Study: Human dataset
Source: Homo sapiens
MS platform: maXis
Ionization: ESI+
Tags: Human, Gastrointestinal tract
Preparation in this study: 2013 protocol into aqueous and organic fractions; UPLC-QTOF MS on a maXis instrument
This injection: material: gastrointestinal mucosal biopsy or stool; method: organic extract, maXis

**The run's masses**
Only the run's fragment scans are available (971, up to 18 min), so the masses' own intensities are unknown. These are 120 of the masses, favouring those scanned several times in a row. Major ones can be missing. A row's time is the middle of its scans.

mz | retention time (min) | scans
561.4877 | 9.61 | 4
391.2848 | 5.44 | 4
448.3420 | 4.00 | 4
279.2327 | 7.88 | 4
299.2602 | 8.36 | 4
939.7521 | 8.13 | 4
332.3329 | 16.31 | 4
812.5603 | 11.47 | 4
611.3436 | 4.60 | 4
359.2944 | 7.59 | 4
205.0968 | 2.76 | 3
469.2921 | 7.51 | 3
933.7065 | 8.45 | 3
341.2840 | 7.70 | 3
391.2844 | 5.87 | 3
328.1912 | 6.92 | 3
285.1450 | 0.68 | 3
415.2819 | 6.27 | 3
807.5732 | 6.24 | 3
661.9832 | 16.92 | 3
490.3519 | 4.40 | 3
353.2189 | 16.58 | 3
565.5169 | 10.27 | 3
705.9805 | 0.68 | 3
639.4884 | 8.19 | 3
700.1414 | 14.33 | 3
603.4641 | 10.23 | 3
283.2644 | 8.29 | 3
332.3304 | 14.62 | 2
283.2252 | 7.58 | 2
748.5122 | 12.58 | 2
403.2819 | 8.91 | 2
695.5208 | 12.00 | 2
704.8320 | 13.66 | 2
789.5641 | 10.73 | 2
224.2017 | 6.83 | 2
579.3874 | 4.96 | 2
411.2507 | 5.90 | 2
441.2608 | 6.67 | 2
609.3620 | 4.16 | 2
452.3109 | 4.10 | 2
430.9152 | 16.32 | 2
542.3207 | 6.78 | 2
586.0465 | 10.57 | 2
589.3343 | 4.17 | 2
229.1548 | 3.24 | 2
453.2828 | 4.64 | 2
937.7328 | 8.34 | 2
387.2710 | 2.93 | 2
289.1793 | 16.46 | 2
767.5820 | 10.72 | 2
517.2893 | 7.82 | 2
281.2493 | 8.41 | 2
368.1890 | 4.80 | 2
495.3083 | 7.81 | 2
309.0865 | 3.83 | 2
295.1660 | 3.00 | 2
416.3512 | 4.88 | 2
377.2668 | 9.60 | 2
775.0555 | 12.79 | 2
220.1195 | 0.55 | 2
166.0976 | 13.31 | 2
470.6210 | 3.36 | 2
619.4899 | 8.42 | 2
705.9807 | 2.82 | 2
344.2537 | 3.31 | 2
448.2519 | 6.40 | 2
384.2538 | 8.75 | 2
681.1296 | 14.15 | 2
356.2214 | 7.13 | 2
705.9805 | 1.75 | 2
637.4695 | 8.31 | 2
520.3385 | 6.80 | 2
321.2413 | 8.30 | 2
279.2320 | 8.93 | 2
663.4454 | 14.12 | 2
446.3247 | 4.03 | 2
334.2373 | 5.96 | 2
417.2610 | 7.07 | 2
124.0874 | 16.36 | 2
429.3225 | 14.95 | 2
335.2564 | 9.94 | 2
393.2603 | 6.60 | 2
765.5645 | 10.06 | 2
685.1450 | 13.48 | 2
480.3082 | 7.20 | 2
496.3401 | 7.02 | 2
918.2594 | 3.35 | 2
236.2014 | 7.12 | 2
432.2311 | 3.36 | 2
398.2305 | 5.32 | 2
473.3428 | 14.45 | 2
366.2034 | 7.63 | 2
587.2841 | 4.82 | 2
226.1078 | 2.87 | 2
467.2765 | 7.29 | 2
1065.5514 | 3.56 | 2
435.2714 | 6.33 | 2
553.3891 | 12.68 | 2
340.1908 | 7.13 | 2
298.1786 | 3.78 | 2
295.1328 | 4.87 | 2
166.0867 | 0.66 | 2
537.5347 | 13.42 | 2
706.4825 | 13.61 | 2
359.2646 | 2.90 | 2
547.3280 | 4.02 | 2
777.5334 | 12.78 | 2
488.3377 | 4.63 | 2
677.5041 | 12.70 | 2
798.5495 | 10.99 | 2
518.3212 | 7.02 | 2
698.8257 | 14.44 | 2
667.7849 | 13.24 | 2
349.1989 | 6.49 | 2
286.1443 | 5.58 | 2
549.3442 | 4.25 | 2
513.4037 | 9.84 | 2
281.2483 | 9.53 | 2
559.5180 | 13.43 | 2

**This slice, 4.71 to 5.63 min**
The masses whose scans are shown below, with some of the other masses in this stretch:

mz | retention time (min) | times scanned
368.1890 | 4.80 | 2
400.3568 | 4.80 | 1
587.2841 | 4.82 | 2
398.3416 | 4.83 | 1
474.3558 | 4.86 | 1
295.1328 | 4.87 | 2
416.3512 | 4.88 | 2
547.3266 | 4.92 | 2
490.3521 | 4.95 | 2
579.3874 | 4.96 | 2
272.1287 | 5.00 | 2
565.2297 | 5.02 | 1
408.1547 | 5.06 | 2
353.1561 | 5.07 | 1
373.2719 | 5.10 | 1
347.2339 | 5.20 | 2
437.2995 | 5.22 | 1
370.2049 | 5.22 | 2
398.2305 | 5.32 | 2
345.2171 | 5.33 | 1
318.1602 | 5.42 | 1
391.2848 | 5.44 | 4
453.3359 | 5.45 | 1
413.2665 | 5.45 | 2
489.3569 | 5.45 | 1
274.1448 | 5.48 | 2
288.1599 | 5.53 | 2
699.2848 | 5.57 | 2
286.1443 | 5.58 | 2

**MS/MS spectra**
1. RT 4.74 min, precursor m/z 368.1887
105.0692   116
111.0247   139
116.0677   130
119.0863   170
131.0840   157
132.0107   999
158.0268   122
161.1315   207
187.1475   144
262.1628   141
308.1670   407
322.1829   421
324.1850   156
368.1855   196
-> Ion C19H30NO4S+, likely [M+H]+ of C19H29NO4S; structure open.
Peak assignments:
- 105.0692 = C8H9+
- 111.0247 = C6H7S+
- 119.0863 = C9H11+
- 131.0840 = C10H11+
- 132.0107 = C4H6NO2S+
- 158.0268 = C6H8NO2S+
- 161.1315 = C12H17+
- 187.1475 = C14H19+
- 262.1628 = C16H24NS+
- 308.1670 = C17H26NO2S+ (loss of C2H4O2)
- 322.1829 = C18H28NO2S+ (loss of CH2O2)
- 368.1855 = C19H30NO4S+ (precursor)

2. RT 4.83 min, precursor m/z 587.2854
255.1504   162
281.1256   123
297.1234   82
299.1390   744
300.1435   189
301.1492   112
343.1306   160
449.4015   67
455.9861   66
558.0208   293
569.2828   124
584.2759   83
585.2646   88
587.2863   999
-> Ion formula probably C33H39N4O6+. Class: Tetrapyrroles and derivatives.
Peak assignments:
- 255.1504 = C16H19N2O+
- 297.1234 = C17H17N2O3+
- 299.1390 = C17H19N2O3+
- 301.1492 = C12H21N4O5+
- 587.2863 = C33H39N4O6+ (precursor)

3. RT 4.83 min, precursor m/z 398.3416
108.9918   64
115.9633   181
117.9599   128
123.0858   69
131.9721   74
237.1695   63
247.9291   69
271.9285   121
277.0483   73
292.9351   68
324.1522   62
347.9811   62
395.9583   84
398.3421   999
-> Composition C27H44NO+; not identified further. This ion alone may not settle the call.

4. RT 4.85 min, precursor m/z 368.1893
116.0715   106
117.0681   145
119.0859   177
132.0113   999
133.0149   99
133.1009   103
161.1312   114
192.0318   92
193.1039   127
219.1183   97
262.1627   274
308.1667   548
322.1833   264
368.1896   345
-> Ion C19H30NO4S+, likely [M+H]+ of C19H29NO4S; structure open.
Peak assignments:
- 116.0715 = C5H10NO2+
- 119.0859 = C9H11+
- 132.0113 = C4H6NO2S+
- 133.1009 = C10H13+
- 161.1312 = C12H17+
- 192.0318 = C6H10NO4S+
- 193.1039 = C12H17S+
- 262.1627 = C16H24NS+
- 308.1667 = C17H26NO2S+ (loss of C2H4O2)
- 322.1833 = C18H28NO2S+ (loss of CH2O2)
- 368.1896 = C19H30NO4S+ (precursor)

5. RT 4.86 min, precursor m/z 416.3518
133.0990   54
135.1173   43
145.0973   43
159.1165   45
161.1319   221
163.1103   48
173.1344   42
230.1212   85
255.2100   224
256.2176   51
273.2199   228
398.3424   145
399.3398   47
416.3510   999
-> Tentatively Tomatidine, CC1CCC2(NC1)OC1CC3C4CCC5CC(O)CCC5(C)C4CCC3(C)C1C2C (C27H45NO2, [M+H]+). Class: Steroids and steroid derivatives.
Chance of each structure for C27H45NO2 [M+H]+:
- Tomatidine, CC1CCC2(NC1)OC1CC3C4CCC5CC(O)CCC5(C)C4CCC3(C)C1C2C, p=0.58
- something else, p=0.42
Peak assignments:
- 135.1173 = C10H15+
- 159.1165 = C12H15+
- 161.1319 = C12H17+
- 163.1103 = C11H15O+
- 255.2100 = C19H27+
- 273.2199 = C19H29O+
- 398.3424 = C27H44NO+ (loss of H2O)
- 416.3510 = C27H46NO2+ (precursor)

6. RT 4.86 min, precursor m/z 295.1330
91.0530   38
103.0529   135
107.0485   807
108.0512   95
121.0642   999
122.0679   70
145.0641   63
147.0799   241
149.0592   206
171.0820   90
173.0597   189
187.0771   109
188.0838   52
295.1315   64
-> Ion C19H19O3+, likely [M+H]+ of C19H18O3; structure open.
Peak assignments:
- 103.0529 = C8H7+
- 107.0485 = C7H7O+
- 121.0642 = C8H9O+
- 145.0641 = C10H9O+
- 147.0799 = C10H11O+
- 149.0592 = C9H9O2+
- 173.0597 = C11H9O2+
- 295.1315 = C19H19O3+ (precursor)

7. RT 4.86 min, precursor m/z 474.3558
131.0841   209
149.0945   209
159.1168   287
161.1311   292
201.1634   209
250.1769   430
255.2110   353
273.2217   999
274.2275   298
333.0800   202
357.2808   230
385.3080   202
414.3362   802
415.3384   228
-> Ion formula probably C29H48NO4+.
Peak assignments:
- 131.0841 = C10H11+
- 149.0945 = C10H13O+
- 159.1168 = C12H15+
- 161.1311 = C12H17+
- 201.1634 = C15H21+
- 255.2110 = C19H27+
- 273.2217 = C19H29O+
- 357.2808 = C24H37O2+
- 385.3080 = C26H41O2+ (loss of C3H7NO2)
- 414.3362 = C27H44NO2+ (loss of C2H4O2)

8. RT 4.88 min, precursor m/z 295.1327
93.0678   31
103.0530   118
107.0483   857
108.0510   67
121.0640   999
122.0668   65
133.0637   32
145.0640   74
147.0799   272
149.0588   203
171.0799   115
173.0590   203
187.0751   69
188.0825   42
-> Composition C19H19O3+; not identified further.
Peak assignments:
- 103.0530 = C8H7+
- 107.0483 = C7H7O+
- 121.0640 = C8H9O+
- 145.0640 = C10H9O+
- 147.0799 = C10H11O+
- 149.0588 = C9H9O2+
- 171.0799 = C12H11O+
- 173.0590 = C11H9O2+
- 187.0751 = C12H11O2+

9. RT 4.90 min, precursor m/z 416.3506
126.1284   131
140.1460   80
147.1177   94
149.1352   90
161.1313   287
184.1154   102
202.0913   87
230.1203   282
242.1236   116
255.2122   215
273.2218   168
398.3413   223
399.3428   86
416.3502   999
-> Tentatively Tomatidine, CC1CCC2(NC1)OC1CC3C4CCC5CC(O)CCC5(C)C4CCC3(C)C1C2C (C27H45NO2, [M+H]+).

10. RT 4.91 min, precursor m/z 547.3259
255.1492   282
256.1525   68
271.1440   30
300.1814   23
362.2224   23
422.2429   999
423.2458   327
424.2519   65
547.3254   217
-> Ion C32H43N4O4+, likely [M+H]+ of C32H42N4O4; structure open. Class: Tetrapyrroles and derivatives.
Peak assignments:
- 255.1492 = C16H19N2O+
- 422.2429 = C25H32N3O3+
- 547.3254 = C32H43N4O4+ (precursor)

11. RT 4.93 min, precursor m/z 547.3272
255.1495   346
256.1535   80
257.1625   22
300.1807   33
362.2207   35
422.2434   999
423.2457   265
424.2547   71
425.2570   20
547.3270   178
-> Ion C32H43N4O4+, likely [M+H]+ of C32H42N4O4; structure open. Class: Tetrapyrroles and derivatives.
Peak assignments:
- 255.1495 = C16H19N2O+
- 547.3270 = C32H43N4O4+ (precursor)

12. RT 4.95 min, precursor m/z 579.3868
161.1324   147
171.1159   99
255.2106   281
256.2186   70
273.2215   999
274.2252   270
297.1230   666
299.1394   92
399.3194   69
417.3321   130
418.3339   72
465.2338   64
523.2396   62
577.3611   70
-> Ion formula probably C33H55O8+.
Chance of each structure:
- Asparagoside B, CC(CCC1(O)OC2CC3C4CCC5CC(O)CCC5(C)C4CCC3(C)C2C1C)COC1OC(CO)C(O)C(O)C1O as [M+H-H2O]+, p=0.09
- Timosaponin a1, CC1CCC2(OC1)OC1CC3C4CCC5CC(OC6OC(CO)C(O)C(O)C6O)CCC5(C)C4CCC3(C)C1C2C as [M+H]+, p=0.03
- something else, p=0.88
Peak assignments:
- 161.1324 = C12H17+
- 171.1159 = C13H15+
- 255.2106 = C19H27+
- 273.2215 = C19H29O+
- 417.3321 = C27H45O3+

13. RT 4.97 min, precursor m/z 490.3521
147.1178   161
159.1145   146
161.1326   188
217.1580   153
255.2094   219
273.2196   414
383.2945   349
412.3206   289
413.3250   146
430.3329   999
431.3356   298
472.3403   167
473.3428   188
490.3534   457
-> Ion C29H48NO5+, likely [M+H]+ of C29H47NO5; structure open. Class: Steroids and steroid derivatives.
Chance of each structure for C29H47NO5 [M+H]+:
- CC(=O)OC1CC(CO)CNC12OC1CC3C4CCC5CC(O)CCC5(C)C4CCC3(C)C1C2C (in silico), p=0.15
- CC(=O)OC1CCC2(C)C(CCC3C2CCC2(C)C3CC3OC4(NCC(CO)CC4O)C(C)C32)C1 (in silico), p=0.03
- something else, p=0.82
Peak assignments:
- 147.1178 = C11H15+
- 161.1326 = C12H17+
- 217.1580 = C15H21O+
- 255.2094 = C19H27+
- 273.2196 = C19H29O+
- 383.2945 = C26H39O2+
- 412.3206 = C27H42NO2+ (loss of C2H6O3)
- 413.3250 = C24H45O5+ (loss of C5H3N)
- 430.3329 = C27H44NO3+ (loss of C2H4O2)
- 472.3403 = C29H46NO4+ (loss of H2O)
- 490.3534 = C29H48NO5+ (precursor)

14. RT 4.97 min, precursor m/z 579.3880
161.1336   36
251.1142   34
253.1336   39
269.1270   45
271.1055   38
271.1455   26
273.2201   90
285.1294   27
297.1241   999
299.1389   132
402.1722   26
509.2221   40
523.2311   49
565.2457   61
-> Tentatively Timosaponin a1, CC1CCC2(OC1)OC1CC3C4CCC5CC(OC6OC(CO)C(O)C(O)C6O)CCC5(C)C4CCC3(C)C1C2C or a related isomer (C33H54O8, [M+H]+). This scan alone may not settle the call.
Chance of each structure:
- Timosaponin a1, CC1CCC2(OC1)OC1CC3C4CCC5CC(OC6OC(CO)C(O)C(O)C6O)CCC5(C)C4CCC3(C)C1C2C as [M+H]+, p=0.18
- Asparagoside B, CC(CCC1(O)OC2CC3C4CCC5CC(O)CCC5(C)C4CCC3(C)C2C1C)COC1OC(CO)C(O)C(O)C1O as [M+H-H2O]+, p=0.06
- something else, p=0.76
Peak assignments:
- 273.2201 = C19H29O+
- 297.1241 = C22H17O+

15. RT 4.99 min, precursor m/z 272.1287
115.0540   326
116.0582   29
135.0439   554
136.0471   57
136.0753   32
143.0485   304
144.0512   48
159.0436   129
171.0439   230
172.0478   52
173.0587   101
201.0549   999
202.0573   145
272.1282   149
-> Level 2: Piperyline | C16H17NO3 | [M+H]+ | O=C(C=CC=Cc1ccc2c(c1)OCO2)N1CCCC1. Class: Benzodioxoles.
Peak assignments:
- 115.0540 = C9H7+
- 135.0439 = C8H7O2+
- 136.0753 = C8H10NO+
- 143.0485 = C10H7O+
- 159.0436 = C10H7O2+
- 171.0439 = C11H7O2+
- 173.0587 = C11H9O2+ (*C=CC=Cc1ccc2c(c1)OCO2)
- 201.0549 = C12H9O3+ (*C(=O)C=CC=Cc1ccc2c(c1)OCO2)
- 272.1282 = C16H18NO3+ (precursor)

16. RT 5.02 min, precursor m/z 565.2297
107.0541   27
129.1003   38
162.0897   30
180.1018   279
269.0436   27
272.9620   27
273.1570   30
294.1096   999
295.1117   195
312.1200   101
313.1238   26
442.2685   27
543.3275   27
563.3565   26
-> Comes out with scan 15, and together they fit one molecule, C16H17NO3, as [M+H]+ there and [2M+Na]+ here. The ion is then C32H34N2NaO6+.
Peak assignments:
- 180.1018 = C10H14NO2+

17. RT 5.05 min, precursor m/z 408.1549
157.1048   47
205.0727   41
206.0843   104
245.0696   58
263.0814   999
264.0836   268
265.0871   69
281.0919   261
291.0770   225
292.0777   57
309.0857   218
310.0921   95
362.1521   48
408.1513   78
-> Ion C22H22N3O5+, likely [M+H]+ of C22H21N3O5; structure open.
Chance of each structure for C22H21N3O5 [M+H]+:
- CC(C)C(NC(=O)c1cc2c([nH]c3ccccc32)c(-c2ccc(CO)o2)n1)C(=O)O (in silico), p=0.21
- something else, p=0.79
Peak assignments:
- 245.0696 = C16H9N2O+
- 263.0814 = C16H11N2O2+
- 281.0919 = C16H13N2O3+
- 291.0770 = C17H11N2O3+
- 309.0857 = C17H13N2O4+ (loss of C5H9NO)
- 362.1521 = C21H20N3O3+ (loss of CH2O2)
- 408.1513 = C22H22N3O5+ (precursor)

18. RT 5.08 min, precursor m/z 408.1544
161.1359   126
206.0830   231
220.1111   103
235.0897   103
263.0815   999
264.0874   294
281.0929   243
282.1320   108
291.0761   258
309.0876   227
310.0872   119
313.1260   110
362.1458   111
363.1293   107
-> Ion C22H22N3O5+, likely [M+H]+ of C22H21N3O5; structure open. This scan alone may not settle the call.
Chance of each structure for C22H21N3O5 [M+H]+:
- CC(C)C(NC(=O)c1cc2c([nH]c3ccccc32)c(-c2ccc(CO)o2)n1)C(=O)O (in silico), p=0.15
- something else, p=0.85
Peak assignments:
- 220.1111 = C16H14N+
- 263.0815 = C16H11N2O2+
- 281.0929 = C16H13N2O3+
- 291.0761 = C17H11N2O3+
- 309.0876 = C17H13N2O4+ (loss of C5H9NO)
- 310.0872 = C21H12NO2+

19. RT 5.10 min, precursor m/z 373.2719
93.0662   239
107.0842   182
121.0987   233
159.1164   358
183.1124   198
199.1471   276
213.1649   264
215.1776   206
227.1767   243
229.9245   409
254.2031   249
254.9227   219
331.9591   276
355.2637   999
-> Ion formula probably C24H37O3+.

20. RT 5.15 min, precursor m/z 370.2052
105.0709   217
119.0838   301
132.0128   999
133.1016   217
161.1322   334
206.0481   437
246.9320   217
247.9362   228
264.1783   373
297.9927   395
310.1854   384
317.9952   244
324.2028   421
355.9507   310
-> Ion formula probably C19H32NO4S+.

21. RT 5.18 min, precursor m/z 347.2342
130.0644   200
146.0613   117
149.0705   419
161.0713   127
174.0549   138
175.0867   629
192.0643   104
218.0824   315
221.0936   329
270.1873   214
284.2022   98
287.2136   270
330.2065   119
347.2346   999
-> Ion C20H31N2O3+, likely [M+H]+ of C20H30N2O3; structure open. This scan alone may not settle the call.
Peak assignments:
- 130.0644 = C9H8N+
- 149.0705 = C8H9N2O+
- 161.0713 = C9H9N2O+
- 174.0549 = C10H8NO2+
- 175.0867 = C10H11N2O+
- 192.0643 = C10H10NO3+
- 218.0824 = C12H12NO3+
- 221.0936 = C11H13N2O3+
- 284.2022 = C19H26NO+ (loss of CH5NO2)
- 287.2136 = C18H27N2O+ (loss of C2H4O2)
- 330.2065 = C20H28NO3+ (loss of NH3)
- 347.2346 = C20H31N2O3+ (precursor)

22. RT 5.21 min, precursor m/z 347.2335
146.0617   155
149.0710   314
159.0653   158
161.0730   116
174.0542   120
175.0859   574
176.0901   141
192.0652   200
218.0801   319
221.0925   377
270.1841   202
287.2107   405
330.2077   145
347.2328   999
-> Ion C20H31N2O3+, likely [M+H]+ of C20H30N2O3; structure open.
Peak assignments:
- 149.0710 = C8H9N2O+
- 174.0542 = C10H8NO2+
- 175.0859 = C10H11N2O+
- 192.0652 = C10H10NO3+
- 218.0801 = C12H12NO3+
- 221.0925 = C11H13N2O3+
- 270.1841 = C18H24NO+ (loss of C2H7NO2)
- 287.2107 = C18H27N2O+ (loss of C2H4O2)
- 330.2077 = C20H28NO3+ (loss of NH3)
- 347.2328 = C20H31N2O3+ (precursor)

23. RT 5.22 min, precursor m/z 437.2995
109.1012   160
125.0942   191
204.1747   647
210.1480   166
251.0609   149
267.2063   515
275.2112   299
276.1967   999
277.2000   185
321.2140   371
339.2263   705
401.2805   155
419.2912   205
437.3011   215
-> Low-mass fragments fit 109.1012 C8H13+.

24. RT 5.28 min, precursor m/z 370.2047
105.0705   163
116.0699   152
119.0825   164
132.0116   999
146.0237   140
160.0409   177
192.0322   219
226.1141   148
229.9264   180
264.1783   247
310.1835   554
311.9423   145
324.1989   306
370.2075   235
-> Ion formula probably C19H32NO4S+.
Peak assignments:
- 105.0705 = C8H9+
- 116.0699 = C5H10NO2+
- 132.0116 = C4H6NO2S+
- 192.0322 = C6H10NO4S+
- 264.1783 = C16H26NS+
- 310.1835 = C17H28NO2S+ (loss of C2H4O2)
- 324.1989 = C18H30NO2S+ (loss of CH2O2)
- 370.2075 = C19H32NO4S+ (precursor)

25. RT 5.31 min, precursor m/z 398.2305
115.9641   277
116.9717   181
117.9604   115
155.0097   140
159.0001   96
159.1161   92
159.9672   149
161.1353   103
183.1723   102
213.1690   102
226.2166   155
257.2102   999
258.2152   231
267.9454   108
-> lysophosphatidylethanolamine; LPE 12:0; C17H36NO7P; [M+H]+.
Peak assignments:
- 155.0097 = C3H8O5P+
- 159.1161 = C12H15+
- 226.2166 = C14H28NO+
- 257.2102 = C15H29O3+

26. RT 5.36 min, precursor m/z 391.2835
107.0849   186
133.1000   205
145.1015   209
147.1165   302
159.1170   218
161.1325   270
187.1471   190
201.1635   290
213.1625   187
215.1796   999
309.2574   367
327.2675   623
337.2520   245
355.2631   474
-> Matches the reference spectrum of 12-Ketolithocholic acid. Formula C24H38O4, ion [M+H]+, structure CC(CCC(=O)O)C1CCC2C3CCC4CC(O)CCC4(C)C3CC(=O)C12C. Compound class: Lipids and lipid-like molecules > Steroids and steroid derivatives.
Peak assignments:
- 107.0849 = C8H11+
- 133.1000 = C10H13+
- 145.1015 = C11H13+
- 147.1165 = C11H15+
- 159.1170 = C12H15+
- 161.1325 = C12H17+
- 187.1471 = C14H19+
- 201.1635 = C15H21+
- 213.1625 = C16H21+
- 215.1796 = C16H23+
- 309.2574 = C23H33+
- 327.2675 = C23H35O+ (loss of CH2O2 + H2O)
- 337.2520 = C24H33O+ (loss of 3 H2O)
- 355.2631 = C24H35O2+ (loss of 2 H2O)

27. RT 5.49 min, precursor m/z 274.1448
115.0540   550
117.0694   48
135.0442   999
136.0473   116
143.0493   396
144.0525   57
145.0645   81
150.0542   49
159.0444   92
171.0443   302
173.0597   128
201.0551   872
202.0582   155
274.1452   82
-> Level 2: Piperlonguminine | C16H19NO3 | [M+H]+ | CC(C)CNC(=O)C=CC=Cc1ccc2c(c1)OCO2. Belongs to Organoheterocyclic compounds / Benzodioxoles.
Peak assignments:
- 115.0540 = C9H7+
- 117.0694 = C9H9+
- 135.0442 = C8H7O2+
- 143.0493 = C10H7O+
- 145.0645 = C10H9O+
- 150.0542 = C8H8NO2+
- 159.0444 = C10H7O2+
- 171.0443 = C11H7O2+
- 173.0597 = C11H9O2+ (*C=CC=Cc1ccc2c(c1)OCO2)
- 201.0551 = C12H9O3+ (*C(=O)C=CC=Cc1ccc2c(c1)OCO2)
- 274.1452 = C16H20NO3+ (precursor)

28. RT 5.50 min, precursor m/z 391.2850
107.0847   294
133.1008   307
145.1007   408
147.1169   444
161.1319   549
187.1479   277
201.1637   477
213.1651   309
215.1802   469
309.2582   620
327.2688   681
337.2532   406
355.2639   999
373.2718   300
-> Putatively 12-Ketolithocholic acid (C24H38O4, [M+H]+): C(=O)(O)CCC(C)C1CCC2C3CCC4CC(O)CCC4(C)C3CC(=O)C12C. Class: Steroids and steroid derivatives.
Peak assignments:
- 107.0847 = C8H11+
- 133.1008 = C10H13+
- 145.1007 = C11H13+
- 147.1169 = C11H15+
- 161.1319 = C12H17+
- 187.1479 = C14H19+
- 201.1637 = C15H21+
- 213.1651 = C16H21+
- 215.1802 = C16H23+
- 309.2582 = C23H33+
- 327.2688 = C23H35O+ (loss of CH2O2 + H2O)
- 337.2532 = C24H33O+ (loss of 3 H2O)
- 355.2639 = C24H35O2+ (loss of 2 H2O)
- 373.2718 = C24H37O3+ (loss of H2O)

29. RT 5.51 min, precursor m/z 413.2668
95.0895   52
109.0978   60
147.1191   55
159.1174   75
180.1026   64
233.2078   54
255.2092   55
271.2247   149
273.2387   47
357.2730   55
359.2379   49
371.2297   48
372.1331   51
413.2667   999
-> Comes out with scan 26, and together they fit one molecule, C24H38O4, as [M+H]+ there and [M+Na]+ here. That would make the ion C24H38NaO4+.

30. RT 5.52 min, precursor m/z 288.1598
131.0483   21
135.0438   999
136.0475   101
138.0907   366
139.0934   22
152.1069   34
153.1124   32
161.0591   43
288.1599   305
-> Piperanine, C17H21NO3, [M+H]+, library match (level 2). SMILES O=C(C=CCCc1ccc2c(c1)OCO2)N1CCCCC1. Class: Organoheterocyclic compounds / Benzodioxoles.
Peak assignments:
- 131.0483 = C9H7O+
- 135.0438 = C8H7O2+ methylenedioxybenzyl or methoxybenzoyl
- 138.0907 = C8H12NO+ (*C=CC(=O)N1CCCCC1)
- 152.1069 = C9H14NO+ (*CC=CC(=O)N1CCCCC1)
- 161.0591 = C10H9O2+
- 288.1599 = C17H22NO3+ (precursor)

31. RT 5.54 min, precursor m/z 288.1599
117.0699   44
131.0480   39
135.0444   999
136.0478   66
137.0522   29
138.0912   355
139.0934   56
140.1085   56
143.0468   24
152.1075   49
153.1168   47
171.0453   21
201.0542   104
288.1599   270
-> Level 3: C17H21NO3 | [M+H]+ | Piperanine or isomer | O=C(C=CCCc1ccc2c(c1)OCO2)N1CCCCC1. (Benzodioxoles).
Peak assignments:
- 117.0699 = C9H9+
- 131.0480 = C9H7O+
- 135.0444 = C8H7O2+
- 138.0912 = C8H12NO+
- 152.1075 = C9H14NO+
- 288.1599 = C17H22NO3+ (precursor)

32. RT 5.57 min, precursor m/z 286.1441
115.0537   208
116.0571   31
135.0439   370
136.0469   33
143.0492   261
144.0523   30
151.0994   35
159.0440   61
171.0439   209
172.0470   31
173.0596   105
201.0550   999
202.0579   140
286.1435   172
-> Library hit: Piperine; C17H19NO3; [M+H]+; O=C(C=CC=Cc1ccc2c(c1)OCO2)N1CCCCC1. Belongs to Alkaloids and derivatives.
Peak assignments:
- 115.0537 = C9H7+
- 135.0439 = C8H7O2+
- 143.0492 = C10H7O+
- 159.0440 = C10H7O2+
- 171.0439 = C11H7O2+
- 173.0596 = C11H9O2+ (*C=CC=Cc1ccc2c(c1)OCO2)
- 201.0550 = C12H9O3+ (*C(=O)C=CC=Cc1ccc2c(c1)OCO2)
- 286.1435 = C17H20NO3+ (precursor)

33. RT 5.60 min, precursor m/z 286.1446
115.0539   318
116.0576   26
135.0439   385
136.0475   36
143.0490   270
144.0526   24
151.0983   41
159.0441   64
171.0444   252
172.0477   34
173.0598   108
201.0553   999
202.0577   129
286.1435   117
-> Putatively Piperine (C17H19NO3, [M+H]+): O1COc2ccc(C=CC=CC(=O)N3CCCCC3)cc21. (Alkaloids and derivatives).
Peak assignments:
- 115.0539 = C9H7+
- 135.0439 = C8H7O2+
- 143.0490 = C10H7O+
- 159.0441 = C10H7O2+
- 171.0444 = C11H7O2+
- 173.0598 = C11H9O2+ (*C=CC=Cc1ccc2c(c1)OCO2)
- 201.0553 = C12H9O3+ (*C(=O)C=CC=Cc1ccc2c(c1)OCO2)
- 286.1435 = C17H20NO3+ (precursor)

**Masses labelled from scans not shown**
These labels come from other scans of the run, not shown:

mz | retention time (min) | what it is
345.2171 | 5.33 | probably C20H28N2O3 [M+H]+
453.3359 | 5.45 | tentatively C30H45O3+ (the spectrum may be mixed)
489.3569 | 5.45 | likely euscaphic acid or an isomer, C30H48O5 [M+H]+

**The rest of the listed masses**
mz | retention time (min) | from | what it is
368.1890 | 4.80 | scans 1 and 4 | probably C19H29NO4S [M+H]+
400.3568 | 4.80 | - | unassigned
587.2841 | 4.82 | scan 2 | tentatively C33H39N4O6+
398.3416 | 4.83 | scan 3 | probably C27H44NO+
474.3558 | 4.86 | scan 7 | tentatively C29H48NO4+
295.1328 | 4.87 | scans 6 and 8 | probably C19H18O3 [M+H]+
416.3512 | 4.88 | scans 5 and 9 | tentatively Tomatidine, C27H45NO2 [M+H]+
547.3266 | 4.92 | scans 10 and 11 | probably C32H42N4O4 [M+H]+
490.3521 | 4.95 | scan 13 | probably C29H47NO5 [M+H]+
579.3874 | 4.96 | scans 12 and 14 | tentatively Timosaponin a1 or an isomer, C33H54O8 [M+H]+
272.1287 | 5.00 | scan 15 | putatively Piperyline, C16H17NO3 [M+H]+
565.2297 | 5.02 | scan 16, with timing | probably [2M+Na]+ of the molecule that gives 272.1287 (putatively Piperyline)
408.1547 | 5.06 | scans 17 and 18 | probably C22H21N3O5 [M+H]+
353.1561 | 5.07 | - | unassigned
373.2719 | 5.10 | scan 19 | tentatively C24H37O3+
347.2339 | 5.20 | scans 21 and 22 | probably C20H30N2O3 [M+H]+
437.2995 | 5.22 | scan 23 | unassigned
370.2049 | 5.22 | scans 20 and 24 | tentatively C19H32NO4S+
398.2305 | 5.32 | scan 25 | LPE 12:0, C17H36NO7P [M+H]+
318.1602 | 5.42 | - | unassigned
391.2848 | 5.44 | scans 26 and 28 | putatively 12-Ketolithocholic acid, C24H38O4 [M+H]+
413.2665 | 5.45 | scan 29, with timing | probably [M+Na]+ of the molecule that gives 391.2848 (putatively 12-Ketolithocholic acid)
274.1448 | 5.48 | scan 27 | putatively Piperlonguminine, C16H19NO3 [M+H]+
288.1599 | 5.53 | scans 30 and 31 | putatively Piperanine, C17H21NO3 [M+H]+
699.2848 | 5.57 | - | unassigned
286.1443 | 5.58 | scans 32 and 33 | putatively Piperine, C17H19NO3 [M+H]+

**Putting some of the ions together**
- At 5.00 min, 2 masses probably come from one molecule, putatively Piperyline (C16H17NO3): 272.1287 [M+H]+ and 565.2297 [2M+Na]+.
- At 5.44 min, 2 masses probably come from one molecule, putatively 12-Ketolithocholic acid (C24H38O4): 391.2848 [M+H]+ and 413.2665 [M+Na]+.